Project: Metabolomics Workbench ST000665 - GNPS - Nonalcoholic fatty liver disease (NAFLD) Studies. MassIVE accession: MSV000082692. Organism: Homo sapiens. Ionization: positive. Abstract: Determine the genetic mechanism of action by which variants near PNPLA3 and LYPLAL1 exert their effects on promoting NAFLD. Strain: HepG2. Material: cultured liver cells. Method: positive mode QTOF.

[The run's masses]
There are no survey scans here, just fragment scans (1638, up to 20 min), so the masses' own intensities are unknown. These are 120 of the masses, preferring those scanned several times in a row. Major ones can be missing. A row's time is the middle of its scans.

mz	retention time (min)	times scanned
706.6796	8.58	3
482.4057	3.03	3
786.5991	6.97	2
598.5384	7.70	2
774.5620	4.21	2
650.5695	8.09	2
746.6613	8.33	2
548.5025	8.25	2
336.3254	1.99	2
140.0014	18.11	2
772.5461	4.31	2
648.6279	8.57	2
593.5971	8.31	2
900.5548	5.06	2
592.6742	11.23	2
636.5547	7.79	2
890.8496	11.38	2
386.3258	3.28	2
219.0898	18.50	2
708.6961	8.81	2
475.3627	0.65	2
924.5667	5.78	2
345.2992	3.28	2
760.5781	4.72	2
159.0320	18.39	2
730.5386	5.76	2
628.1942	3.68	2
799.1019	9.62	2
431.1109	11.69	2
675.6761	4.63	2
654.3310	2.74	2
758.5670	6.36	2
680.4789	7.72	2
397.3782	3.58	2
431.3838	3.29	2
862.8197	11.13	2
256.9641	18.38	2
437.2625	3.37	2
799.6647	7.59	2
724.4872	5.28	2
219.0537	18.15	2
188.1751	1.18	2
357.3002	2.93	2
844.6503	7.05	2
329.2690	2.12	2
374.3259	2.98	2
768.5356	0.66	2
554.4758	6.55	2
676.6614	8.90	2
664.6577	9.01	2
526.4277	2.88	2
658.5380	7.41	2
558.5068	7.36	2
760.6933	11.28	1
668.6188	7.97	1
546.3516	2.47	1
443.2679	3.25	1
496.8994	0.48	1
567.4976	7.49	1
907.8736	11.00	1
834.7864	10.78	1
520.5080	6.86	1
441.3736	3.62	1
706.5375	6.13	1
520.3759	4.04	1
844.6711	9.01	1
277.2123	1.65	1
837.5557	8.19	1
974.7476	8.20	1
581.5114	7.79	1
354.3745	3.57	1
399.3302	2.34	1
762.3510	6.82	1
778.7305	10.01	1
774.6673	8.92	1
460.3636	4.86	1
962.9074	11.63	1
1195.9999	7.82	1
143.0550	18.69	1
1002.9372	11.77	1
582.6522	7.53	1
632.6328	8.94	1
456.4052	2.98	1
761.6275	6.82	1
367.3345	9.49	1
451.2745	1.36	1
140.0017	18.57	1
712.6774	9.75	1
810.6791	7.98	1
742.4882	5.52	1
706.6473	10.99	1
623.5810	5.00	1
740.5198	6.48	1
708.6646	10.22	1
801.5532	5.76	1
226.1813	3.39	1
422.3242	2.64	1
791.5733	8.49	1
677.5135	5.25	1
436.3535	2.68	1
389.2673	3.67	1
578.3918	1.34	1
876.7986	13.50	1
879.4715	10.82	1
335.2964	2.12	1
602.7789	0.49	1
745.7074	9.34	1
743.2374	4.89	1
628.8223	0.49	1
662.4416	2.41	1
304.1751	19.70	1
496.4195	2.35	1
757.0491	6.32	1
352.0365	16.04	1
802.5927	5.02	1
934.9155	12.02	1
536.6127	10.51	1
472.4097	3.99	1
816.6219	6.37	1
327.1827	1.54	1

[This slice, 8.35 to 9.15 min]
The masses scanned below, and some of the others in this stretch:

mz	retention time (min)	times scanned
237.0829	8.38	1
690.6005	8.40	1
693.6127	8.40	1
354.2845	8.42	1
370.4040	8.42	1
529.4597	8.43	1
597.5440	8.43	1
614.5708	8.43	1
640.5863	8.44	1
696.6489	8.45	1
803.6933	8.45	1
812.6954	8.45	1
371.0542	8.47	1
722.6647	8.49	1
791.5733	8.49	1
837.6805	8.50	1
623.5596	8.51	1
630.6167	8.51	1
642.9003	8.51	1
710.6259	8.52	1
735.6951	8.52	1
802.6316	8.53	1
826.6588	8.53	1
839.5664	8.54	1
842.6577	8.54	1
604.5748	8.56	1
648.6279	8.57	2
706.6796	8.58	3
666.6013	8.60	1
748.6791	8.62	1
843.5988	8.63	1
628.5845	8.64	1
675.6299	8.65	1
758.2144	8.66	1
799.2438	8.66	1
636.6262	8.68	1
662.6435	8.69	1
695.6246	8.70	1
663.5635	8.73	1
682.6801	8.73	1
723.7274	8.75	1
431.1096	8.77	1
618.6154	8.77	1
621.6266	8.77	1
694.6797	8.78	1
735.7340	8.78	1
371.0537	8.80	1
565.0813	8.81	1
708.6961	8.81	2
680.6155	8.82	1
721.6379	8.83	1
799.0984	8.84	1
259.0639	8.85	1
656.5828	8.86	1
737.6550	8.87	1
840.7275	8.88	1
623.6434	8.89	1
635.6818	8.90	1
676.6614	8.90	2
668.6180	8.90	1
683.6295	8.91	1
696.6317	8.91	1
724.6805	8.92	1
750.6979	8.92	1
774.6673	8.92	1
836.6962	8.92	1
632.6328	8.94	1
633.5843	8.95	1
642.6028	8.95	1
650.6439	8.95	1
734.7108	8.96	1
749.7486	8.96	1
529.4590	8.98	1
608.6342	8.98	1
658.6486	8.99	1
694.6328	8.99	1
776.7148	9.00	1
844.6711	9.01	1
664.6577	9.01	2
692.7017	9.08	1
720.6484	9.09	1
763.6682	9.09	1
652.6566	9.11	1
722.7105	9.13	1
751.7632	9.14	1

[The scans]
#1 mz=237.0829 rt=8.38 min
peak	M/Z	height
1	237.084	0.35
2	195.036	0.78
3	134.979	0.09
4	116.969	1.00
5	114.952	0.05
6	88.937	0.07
Reads as inorganic or metal-containing ion. Estimated probability 0.93.

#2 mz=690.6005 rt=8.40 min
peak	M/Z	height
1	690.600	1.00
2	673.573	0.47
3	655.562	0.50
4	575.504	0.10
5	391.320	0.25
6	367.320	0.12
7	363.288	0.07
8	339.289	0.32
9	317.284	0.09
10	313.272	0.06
Lipid: DG 40:4 (C43H76O5, [M+NH4]+). Sum composition; the individual chains are not resolved.
Annotated peaks:
- m/z 313.272 C19H37O3+
- m/z 317.284 C22H37O+
- m/z 339.289 C21H39O3+
- m/z 363.288 C23H39O3+
- m/z 367.320 C23H43O3+
- m/z 391.320 C25H43O3+
- m/z 575.504 C37H67O4+ loss of C6H13NO
- m/z 655.562 C43H75O4+ loss of H2O + NH3
- m/z 673.573 C43H77O5+ loss of NH3
- m/z 690.600 C43H80NO5+ (precursor)

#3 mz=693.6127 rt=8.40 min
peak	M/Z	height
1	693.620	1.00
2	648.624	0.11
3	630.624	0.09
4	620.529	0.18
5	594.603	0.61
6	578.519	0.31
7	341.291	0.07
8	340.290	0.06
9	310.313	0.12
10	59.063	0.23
Tentative composition C42H81N2O5+. Another ion of the same compound would help confirm this. Estimated probability 0.75.
Annotated peaks:
- m/z 340.290 C23H36N2+•
- m/z 620.529 C38H70NO5+ loss of C4H11N
- m/z 693.620 C42H81N2O5+ (precursor)

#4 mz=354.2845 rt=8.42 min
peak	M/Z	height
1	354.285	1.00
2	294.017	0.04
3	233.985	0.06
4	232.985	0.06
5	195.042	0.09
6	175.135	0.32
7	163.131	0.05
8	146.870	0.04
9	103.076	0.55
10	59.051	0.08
Small ions: 103.076 C5H11O2+.

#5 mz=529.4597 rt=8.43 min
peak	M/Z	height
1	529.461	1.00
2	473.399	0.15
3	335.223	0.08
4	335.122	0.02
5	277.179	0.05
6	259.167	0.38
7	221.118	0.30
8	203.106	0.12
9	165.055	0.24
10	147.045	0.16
Composition C35H61O3+; not identified further. Estimated probability 1.00.
Annotated peaks:
- m/z 147.045 C9H7O2+
- m/z 165.055 C9H9O3+
- m/z 203.106 C13H15O2+
- m/z 221.118 C13H17O3+
- m/z 277.179 C17H25O3+
- m/z 473.399 C31H53O3+ loss of C4H8
- m/z 529.461 C35H61O3+ (precursor)

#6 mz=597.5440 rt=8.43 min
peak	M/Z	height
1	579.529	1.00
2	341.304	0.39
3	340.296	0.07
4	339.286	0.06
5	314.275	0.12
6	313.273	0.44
Composition C37H73O5+; not identified further. Another ion of the same compound would help confirm this.

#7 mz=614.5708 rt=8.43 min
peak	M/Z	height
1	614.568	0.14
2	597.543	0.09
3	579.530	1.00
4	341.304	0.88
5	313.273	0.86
DG 16:0_18:0, C37H72O5, [M+NH4]+; diacylglycerol by its class-specific fragments.
Annotated peaks:
- m/z 313.273 C19H37O3+
- m/z 341.304 C21H41O3+
- m/z 597.543 C37H73O5+ loss of NH3
- m/z 614.568 C37H76NO5+ (precursor)

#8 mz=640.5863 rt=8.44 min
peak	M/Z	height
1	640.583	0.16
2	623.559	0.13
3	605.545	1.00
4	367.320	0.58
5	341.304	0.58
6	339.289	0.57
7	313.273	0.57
DG 36:1, C39H74O5, [M+NH4]+; diacylglycerol by its class-specific fragments. Sum composition; the individual chains are not resolved.
Annotated peaks:
- m/z 313.273 C19H37O3+
- m/z 339.289 C21H39O3+
- m/z 341.304 C21H41O3+
- m/z 367.320 C23H43O3+
- m/z 623.559 C39H75O5+ loss of NH3
- m/z 640.583 C39H78NO5+ (precursor)

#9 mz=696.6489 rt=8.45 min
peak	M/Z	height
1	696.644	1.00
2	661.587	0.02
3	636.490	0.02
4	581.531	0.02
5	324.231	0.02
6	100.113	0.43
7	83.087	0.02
Tentative formulas, best first: C43H86NO5+, score 0.53. Small ions: 100.113 C6H14N+.

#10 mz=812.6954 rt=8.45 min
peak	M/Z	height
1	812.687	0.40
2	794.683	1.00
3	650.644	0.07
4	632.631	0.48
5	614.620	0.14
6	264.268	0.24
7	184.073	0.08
Likely formula C48H93NO8 ([M+H]+, ion C48H94NO8+). Estimated probability 1.00. Likely class: Sphingolipids.
Annotated peaks:
- m/z 264.268 C18H34N+
- m/z 614.620 C42H80NO+ loss of C6H14O7
- m/z 632.631 C42H82NO2+ loss of C6H12O6
- m/z 650.644 C42H84NO3+ loss of C6H10O5
- m/z 794.683 C48H92NO7+ loss of H2O

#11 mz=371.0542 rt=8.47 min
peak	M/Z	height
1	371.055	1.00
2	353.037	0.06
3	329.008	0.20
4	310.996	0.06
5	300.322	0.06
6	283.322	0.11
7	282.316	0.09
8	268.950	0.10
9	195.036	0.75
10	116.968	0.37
Reads as metal adduct ion. Estimated probability 0.78.

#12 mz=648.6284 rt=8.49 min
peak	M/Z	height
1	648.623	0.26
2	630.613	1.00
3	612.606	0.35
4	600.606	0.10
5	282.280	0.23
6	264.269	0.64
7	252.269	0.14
Level 3: Cer 18:1;O2/24:1 | C42H81NO3 | [M+H]+. Double-bond positions are not determined.
Annotated peaks:
- m/z 252.269 C17H34N+
- m/z 264.269 C18H34N+
- m/z 282.280 C18H36NO+
- m/z 600.606 C41H78NO+ loss of CH4O2
- m/z 612.606 C42H78NO+ loss of 2 H2O
- m/z 648.623 C42H82NO3+ (precursor)

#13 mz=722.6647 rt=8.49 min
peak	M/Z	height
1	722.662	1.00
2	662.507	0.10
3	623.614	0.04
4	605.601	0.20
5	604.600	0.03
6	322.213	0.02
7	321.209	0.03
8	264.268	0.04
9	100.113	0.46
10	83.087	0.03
Tentative formulas, best first: C45H88NO5+, score 0.73. Assuming C45H88NO5+: fragments: 623.614 C44H79O+, 605.601 C44H77+, 604.600 C40H78NO2+, 264.268 C18H34N+.

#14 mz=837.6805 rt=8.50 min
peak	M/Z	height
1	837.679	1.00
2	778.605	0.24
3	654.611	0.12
[M+Na]+ of SM 42:1;O2, C47H95N2O6P. Estimated probability 0.94.
Annotated peaks:
- m/z 778.605 C44H86NNaO6P+ loss of C3H9N
- m/z 837.679 C47H95N2NaO6P+ (precursor)

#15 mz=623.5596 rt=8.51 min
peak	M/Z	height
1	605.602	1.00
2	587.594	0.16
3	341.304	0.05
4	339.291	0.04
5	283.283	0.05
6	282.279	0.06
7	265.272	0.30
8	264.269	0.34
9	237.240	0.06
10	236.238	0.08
Appears at about the same time as scan 8, and the two masses fit one molecule, C39H74O5, as [M+NH4]+ there and [M+H]+ here. So this ion is probably C39H75O5+.

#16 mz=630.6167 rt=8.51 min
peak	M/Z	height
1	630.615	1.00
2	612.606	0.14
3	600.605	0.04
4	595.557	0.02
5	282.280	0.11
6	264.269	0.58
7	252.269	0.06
Comes out with scan 12, and the two masses fit one molecule, C42H81NO3, as [M+H]+ there and [M+H-H2O]+ here. So this ion is probably C42H80NO2+.
Annotated peaks:
- m/z 252.269 C17H34N+
- m/z 264.269 C18H34N+
- m/z 282.280 C18H36NO+
- m/z 600.605 C41H78NO+ loss of CH2O
- m/z 612.606 C42H78NO+ loss of H2O
- m/z 630.615 C42H80NO2+ (precursor)

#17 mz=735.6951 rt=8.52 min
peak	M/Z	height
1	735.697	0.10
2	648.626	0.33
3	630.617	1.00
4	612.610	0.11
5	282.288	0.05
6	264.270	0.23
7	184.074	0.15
Tentative formulas, best first: C46H91N2O4+, score 0.68. If right, neutral C46H90N2O4, [M+H]+. Assuming C46H91N2O4+: fragments: 648.626 C42H82NO3+, 630.617 C42H80NO2+, 264.270 C18H34N+.

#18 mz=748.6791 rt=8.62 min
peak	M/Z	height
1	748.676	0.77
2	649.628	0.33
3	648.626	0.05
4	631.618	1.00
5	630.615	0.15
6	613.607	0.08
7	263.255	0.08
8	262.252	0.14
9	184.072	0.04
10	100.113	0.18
Tentative composition C47H90NO5+. Estimated probability 0.65.
Annotated peaks:
- m/z 100.113 C6H14N+
- m/z 262.252 C18H32N+
- m/z 630.615 C42H80NO2+ loss of C5H10O3
- m/z 631.618 C46H79+
- m/z 648.626 C42H82NO3+ loss of C5H8O2
- m/z 649.628 C46H81O+
- m/z 748.676 C47H90NO5+ (precursor)

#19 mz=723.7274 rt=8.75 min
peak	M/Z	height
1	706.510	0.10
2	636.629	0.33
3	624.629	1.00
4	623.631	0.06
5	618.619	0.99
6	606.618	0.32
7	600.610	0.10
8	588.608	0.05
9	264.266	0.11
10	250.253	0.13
Tentative formulas, best first: C46H95N2O3+, score 0.09.

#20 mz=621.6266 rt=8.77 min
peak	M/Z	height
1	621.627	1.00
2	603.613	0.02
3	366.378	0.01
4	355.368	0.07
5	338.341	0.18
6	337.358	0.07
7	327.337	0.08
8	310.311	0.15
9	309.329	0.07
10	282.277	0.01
Likely formula C40H80N2O2 ([M+H]+, ion C40H81N2O2+). Estimated probability 0.99.
Annotated peaks:
- m/z 309.329 C20H41N2+
- m/z 310.311 C20H40NO+
- m/z 327.337 C20H43N2O+
- m/z 337.358 C22H45N2+
- m/z 338.341 C22H44NO+
- m/z 355.368 C22H47N2O+
- m/z 621.627 C40H81N2O2+ (precursor)
Chance of each structure for C40H80N2O2 [M+H]+:
- CCCCCCCCCCCCCCCCCCCC(=O)NCCNC(=O)CCCCCCCCCCCCCCCCC (in silico): 0.21
- something else: 0.79

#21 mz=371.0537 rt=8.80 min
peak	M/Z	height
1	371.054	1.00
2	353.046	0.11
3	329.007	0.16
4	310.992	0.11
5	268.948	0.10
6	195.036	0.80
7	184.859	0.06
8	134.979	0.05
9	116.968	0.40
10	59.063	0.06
Reads as metal adduct ion. Estimated probability 0.78.

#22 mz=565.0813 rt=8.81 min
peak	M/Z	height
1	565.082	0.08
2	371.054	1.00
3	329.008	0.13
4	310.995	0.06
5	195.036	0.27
Tentative formulas, best first: C27H22N2O8PS+, score 0.13.

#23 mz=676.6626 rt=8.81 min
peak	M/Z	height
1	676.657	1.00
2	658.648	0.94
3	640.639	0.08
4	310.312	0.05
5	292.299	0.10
A weak lead: Cer 44:2;O2, C44H85NO3, [M+H]+. Estimated probability 0.98.
Annotated peaks:
- m/z 292.299 C20H38N+
- m/z 310.312 C20H40NO+
- m/z 640.639 C44H82NO+ loss of 2 H2O
- m/z 658.648 C44H84NO2+ loss of H2O
- m/z 676.657 C44H86NO3+ (precursor)

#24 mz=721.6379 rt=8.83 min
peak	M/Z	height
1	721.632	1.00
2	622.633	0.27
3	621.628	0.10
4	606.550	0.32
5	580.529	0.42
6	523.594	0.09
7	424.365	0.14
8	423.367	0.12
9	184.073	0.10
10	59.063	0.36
Tentative composition C44H85N2O5+. Another ion of the same compound would help confirm this. Estimated probability 0.59.
Annotated peaks:
- m/z 523.594 C35H75N2+ loss of C9H10O5
- m/z 580.529 C36H70NO4+ loss of C8H15NO
- m/z 621.628 C40H81N2O2+ loss of C4H4O3

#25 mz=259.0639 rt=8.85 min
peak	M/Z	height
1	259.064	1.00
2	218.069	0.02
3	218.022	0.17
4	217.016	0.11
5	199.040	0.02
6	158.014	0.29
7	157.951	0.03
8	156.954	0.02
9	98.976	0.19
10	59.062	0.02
Probably not a sample metabolite as such: iron adduct ion, FeC13H17NO+. Estimated probability 0.67.

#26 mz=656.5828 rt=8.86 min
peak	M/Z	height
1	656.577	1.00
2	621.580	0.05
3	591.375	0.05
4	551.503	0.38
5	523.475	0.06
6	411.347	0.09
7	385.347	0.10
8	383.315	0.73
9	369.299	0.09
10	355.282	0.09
[M+NH4]+ of TG 36:0, C39H74O6 (rule-based lipid annotation). Only the total of carbons and double bonds is known.
Annotated peaks:
- m/z 355.282 C21H39O4+
- m/z 369.299 C22H41O4+
- m/z 383.315 C23H43O4+
- m/z 411.347 C25H47O4+
- m/z 551.503 C35H67O4+ loss of C4H11NO2
- m/z 656.577 C39H78NO6+ (precursor)

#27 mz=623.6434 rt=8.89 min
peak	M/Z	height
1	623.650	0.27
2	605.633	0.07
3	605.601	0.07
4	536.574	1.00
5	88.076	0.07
Tentative formulas, best first: C40H83N2O2+, score 0.73. If right, neutral C40H82N2O2, [M+H]+. Assuming C40H83N2O2+: peaks explained: 605.633 C40H81N2O+, 536.574 C36H74NO+, 88.076 C4H10NO+.

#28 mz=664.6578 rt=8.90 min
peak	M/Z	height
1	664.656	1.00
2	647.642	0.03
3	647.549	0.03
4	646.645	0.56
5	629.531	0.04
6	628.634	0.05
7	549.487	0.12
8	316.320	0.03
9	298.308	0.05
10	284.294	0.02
Tentative composition C43H86NO3+. This scan alone may not settle the call.

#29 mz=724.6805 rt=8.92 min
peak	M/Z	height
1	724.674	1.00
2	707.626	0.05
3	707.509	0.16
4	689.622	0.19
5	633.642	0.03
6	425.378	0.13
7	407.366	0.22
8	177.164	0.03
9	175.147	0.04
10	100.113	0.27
Small ions: 100.113 C6H14N+.

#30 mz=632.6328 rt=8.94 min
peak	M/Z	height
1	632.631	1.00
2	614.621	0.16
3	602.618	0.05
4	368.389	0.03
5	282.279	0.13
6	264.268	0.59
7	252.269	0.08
Composition C42H82NO2+; not identified further. Estimated probability 1.00. Likely class: Sphingolipids.
Annotated peaks:
- m/z 252.269 C17H34N+
- m/z 264.268 C18H34N+
- m/z 282.279 C18H36NO+
- m/z 368.389 C24H50NO+
- m/z 614.621 C42H80NO+ loss of H2O
- m/z 632.631 C42H82NO2+ (precursor)

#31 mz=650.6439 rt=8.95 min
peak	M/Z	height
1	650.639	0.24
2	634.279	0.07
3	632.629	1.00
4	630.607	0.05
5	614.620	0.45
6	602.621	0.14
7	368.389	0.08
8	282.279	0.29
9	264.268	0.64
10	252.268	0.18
[M+H]+ of Cer 18:1;O2/24:0, C42H83NO3 (rule-based lipid annotation).
Annotated peaks:
- m/z 252.268 C17H34N+
- m/z 264.268 C18H34N+
- m/z 282.279 C18H36NO+
- m/z 368.389 C24H50NO+
- m/z 602.621 C41H80NO+ loss of CH4O2
- m/z 614.620 C42H80NO+ loss of 2 H2O
- m/z 650.639 C42H84NO3+ (precursor)

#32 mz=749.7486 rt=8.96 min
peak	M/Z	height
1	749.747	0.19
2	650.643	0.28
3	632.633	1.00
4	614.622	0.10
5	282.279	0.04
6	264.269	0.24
[M+NH4]+ of Cer 48:2;O2, C48H93NO3. Estimated probability 0.91.
Annotated peaks:
- m/z 264.269 C18H34N+
- m/z 282.279 C18H36NO+
- m/z 632.633 C42H82NO2+ loss of C6H15NO
- m/z 650.643 C42H84NO3+ loss of C6H13N
- m/z 749.747 C48H97N2O3+ (precursor)

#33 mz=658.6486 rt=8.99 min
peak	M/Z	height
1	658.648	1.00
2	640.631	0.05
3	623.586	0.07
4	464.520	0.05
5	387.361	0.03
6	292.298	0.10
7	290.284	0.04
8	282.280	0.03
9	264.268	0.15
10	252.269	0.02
Composition C44H84NO2+; not identified further. Estimated probability 1.00. Likely class: Sphingolipids.
Annotated peaks:
- m/z 252.269 C17H34N+
- m/z 264.268 C18H34N+
- m/z 282.280 C18H36NO+
- m/z 290.284 C20H36N+
- m/z 292.298 C20H38N+
- m/z 387.361 C27H47O+
- m/z 464.520 C32H66N+ loss of C12H18O2
- m/z 658.648 C44H84NO2+ (precursor)

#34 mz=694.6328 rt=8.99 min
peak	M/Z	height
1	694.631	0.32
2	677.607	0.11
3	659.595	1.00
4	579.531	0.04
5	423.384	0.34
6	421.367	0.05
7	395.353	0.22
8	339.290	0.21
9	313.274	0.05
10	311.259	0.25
Lipid: DG 40:2 (C43H80O5, [M+NH4]+).
Annotated peaks:
- m/z 311.259 C19H35O3+
- m/z 313.274 C19H37O3+
- m/z 339.290 C21H39O3+
- m/z 395.353 C25H47O3+
- m/z 421.367 C27H49O3+
- m/z 423.384 C27H51O3+
- m/z 659.595 C43H79O4+ loss of H2O + NH3
- m/z 677.607 C43H81O5+ loss of NH3
- m/z 694.631 C43H84NO5+ (precursor)

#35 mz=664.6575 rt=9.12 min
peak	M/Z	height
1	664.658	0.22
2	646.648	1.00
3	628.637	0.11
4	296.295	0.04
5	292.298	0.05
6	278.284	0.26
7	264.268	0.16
Composition C43H86NO3+; not identified further. Estimated probability 1.00. Likely class: Sphingolipids.
Annotated peaks:
- m/z 264.268 C18H34N+
- m/z 278.284 C19H36N+
- m/z 292.298 C20H38N+
- m/z 296.295 C19H38NO+
- m/z 628.637 C43H82NO+ loss of 2 H2O
- m/z 646.648 C43H84NO2+ loss of H2O
- m/z 664.658 C43H86NO3+ (precursor)

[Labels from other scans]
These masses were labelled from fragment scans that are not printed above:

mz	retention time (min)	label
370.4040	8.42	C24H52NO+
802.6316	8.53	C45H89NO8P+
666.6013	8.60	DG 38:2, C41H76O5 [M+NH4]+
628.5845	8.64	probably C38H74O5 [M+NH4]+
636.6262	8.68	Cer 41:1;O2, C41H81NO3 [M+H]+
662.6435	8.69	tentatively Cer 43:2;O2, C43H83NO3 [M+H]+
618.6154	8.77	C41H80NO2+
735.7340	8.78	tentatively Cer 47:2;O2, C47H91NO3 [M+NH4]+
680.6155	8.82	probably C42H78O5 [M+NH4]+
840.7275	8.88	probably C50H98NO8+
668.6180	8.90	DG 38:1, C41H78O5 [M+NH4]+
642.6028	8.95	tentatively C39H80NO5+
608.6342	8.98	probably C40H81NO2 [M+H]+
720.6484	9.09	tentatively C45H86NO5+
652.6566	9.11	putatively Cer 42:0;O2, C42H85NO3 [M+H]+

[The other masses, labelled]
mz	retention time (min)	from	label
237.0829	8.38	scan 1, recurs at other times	probably an inorganic or metal-containing ion (perhaps background, or a peak's tail)
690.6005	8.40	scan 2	DG 40:4, C43H76O5 [M+NH4]+
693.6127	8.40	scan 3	tentatively C42H81N2O5+
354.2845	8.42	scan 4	unlabelled
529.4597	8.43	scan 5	C35H61O3+
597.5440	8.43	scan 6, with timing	probably [M+H]+ of the molecule that gives 614.5708 (DG 16:0_18:0)
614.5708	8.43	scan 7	DG 16:0_18:0, C37H72O5 [M+NH4]+
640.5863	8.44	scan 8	DG 36:1, C39H74O5 [M+NH4]+
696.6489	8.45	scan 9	unlabelled
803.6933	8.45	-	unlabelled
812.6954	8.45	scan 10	probably C48H93NO8 [M+H]+
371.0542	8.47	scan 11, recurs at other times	probably a metal adduct ion (perhaps background, or a peak's tail)
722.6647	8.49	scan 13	unlabelled
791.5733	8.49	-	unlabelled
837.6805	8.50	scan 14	SM 42:1;O2, C47H95N2O6P [M+Na]+
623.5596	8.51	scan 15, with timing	probably [M+H]+ of the molecule that gives 640.5863 (DG 36:1)
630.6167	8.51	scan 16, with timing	probably [M+H-H2O]+ of the molecule that gives 648.6279 (Cer 18:1;O2/24:1)
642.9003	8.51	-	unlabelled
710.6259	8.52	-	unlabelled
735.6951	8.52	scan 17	unlabelled
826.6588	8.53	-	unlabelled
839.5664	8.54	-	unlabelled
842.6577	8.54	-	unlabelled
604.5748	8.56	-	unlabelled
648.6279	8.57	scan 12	Cer 18:1;O2/24:1, C42H81NO3 [M+H]+
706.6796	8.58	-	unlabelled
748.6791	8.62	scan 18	tentatively C47H90NO5+
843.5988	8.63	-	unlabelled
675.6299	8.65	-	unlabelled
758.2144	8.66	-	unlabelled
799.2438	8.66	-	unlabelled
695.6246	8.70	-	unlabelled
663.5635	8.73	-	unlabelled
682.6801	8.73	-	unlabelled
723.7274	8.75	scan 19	unlabelled
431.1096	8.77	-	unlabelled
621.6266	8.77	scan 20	probably C40H80N2O2 [M+H]+
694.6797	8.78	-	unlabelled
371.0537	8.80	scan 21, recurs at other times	probably a metal adduct ion (perhaps background, or a peak's tail)
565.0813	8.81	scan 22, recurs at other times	unlabelled (perhaps background, or a peak's tail)
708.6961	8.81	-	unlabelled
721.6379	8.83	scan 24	tentatively C44H85N2O5+
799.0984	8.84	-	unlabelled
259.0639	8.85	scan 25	probably an iron adduct ion
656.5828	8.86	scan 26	TG 36:0, C39H74O6 [M+NH4]+
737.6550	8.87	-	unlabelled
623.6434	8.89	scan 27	unlabelled
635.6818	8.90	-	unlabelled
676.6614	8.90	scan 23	tentatively Cer 44:2;O2, C44H85NO3 [M+H]+
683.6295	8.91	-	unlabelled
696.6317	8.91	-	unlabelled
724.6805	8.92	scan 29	unlabelled
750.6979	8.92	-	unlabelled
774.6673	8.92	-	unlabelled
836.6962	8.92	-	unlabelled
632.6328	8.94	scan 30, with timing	probably [M+H-H2O]+ of the molecule that gives 650.6439 (Cer 18:1;O2/24:0)
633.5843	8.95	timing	probably [M+H-H2O]+ of the molecule that gives 668.6180 (DG 38:1)
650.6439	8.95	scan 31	Cer 18:1;O2/24:0, C42H83NO3 [M+H]+
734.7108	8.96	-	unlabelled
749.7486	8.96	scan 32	Cer 48:2;O2, C48H93NO3 [M+NH4]+
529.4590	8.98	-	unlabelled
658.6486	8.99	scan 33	C44H84NO2+
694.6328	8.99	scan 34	DG 40:2, C43H80O5 [M+NH4]+
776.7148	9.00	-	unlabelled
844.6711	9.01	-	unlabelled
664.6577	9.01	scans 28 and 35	tentatively C43H86NO3+
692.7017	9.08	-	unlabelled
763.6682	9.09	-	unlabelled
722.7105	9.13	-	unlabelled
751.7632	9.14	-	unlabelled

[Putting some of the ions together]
- At 8.43 min, 2 masses probably come from one molecule, DG 16:0_18:0 (C37H72O5): 614.5708 [M+NH4]+ and 597.5440 [M+H]+.
- At 8.44 min, 2 masses probably come from one molecule, DG 36:1 (C39H74O5): 640.5863 [M+NH4]+ and 623.5596 [M+H]+.
- At 8.57 min, 2 masses probably come from one molecule, Cer 18:1;O2/24:1 (C42H81NO3): 648.6279 [M+H]+ and 630.6167 [M+H-H2O]+.
- At 8.90 min, 2 masses probably come from one molecule, DG 38:1 (C41H78O5): 668.6180 [M+NH4]+ and 633.5843 [M+H-H2O]+.
- At 8.95 min, 2 masses probably come from one molecule, Cer 18:1;O2/24:0 (C42H83NO3): 650.6439 [M+H]+ and 632.6328 [M+H-H2O]+.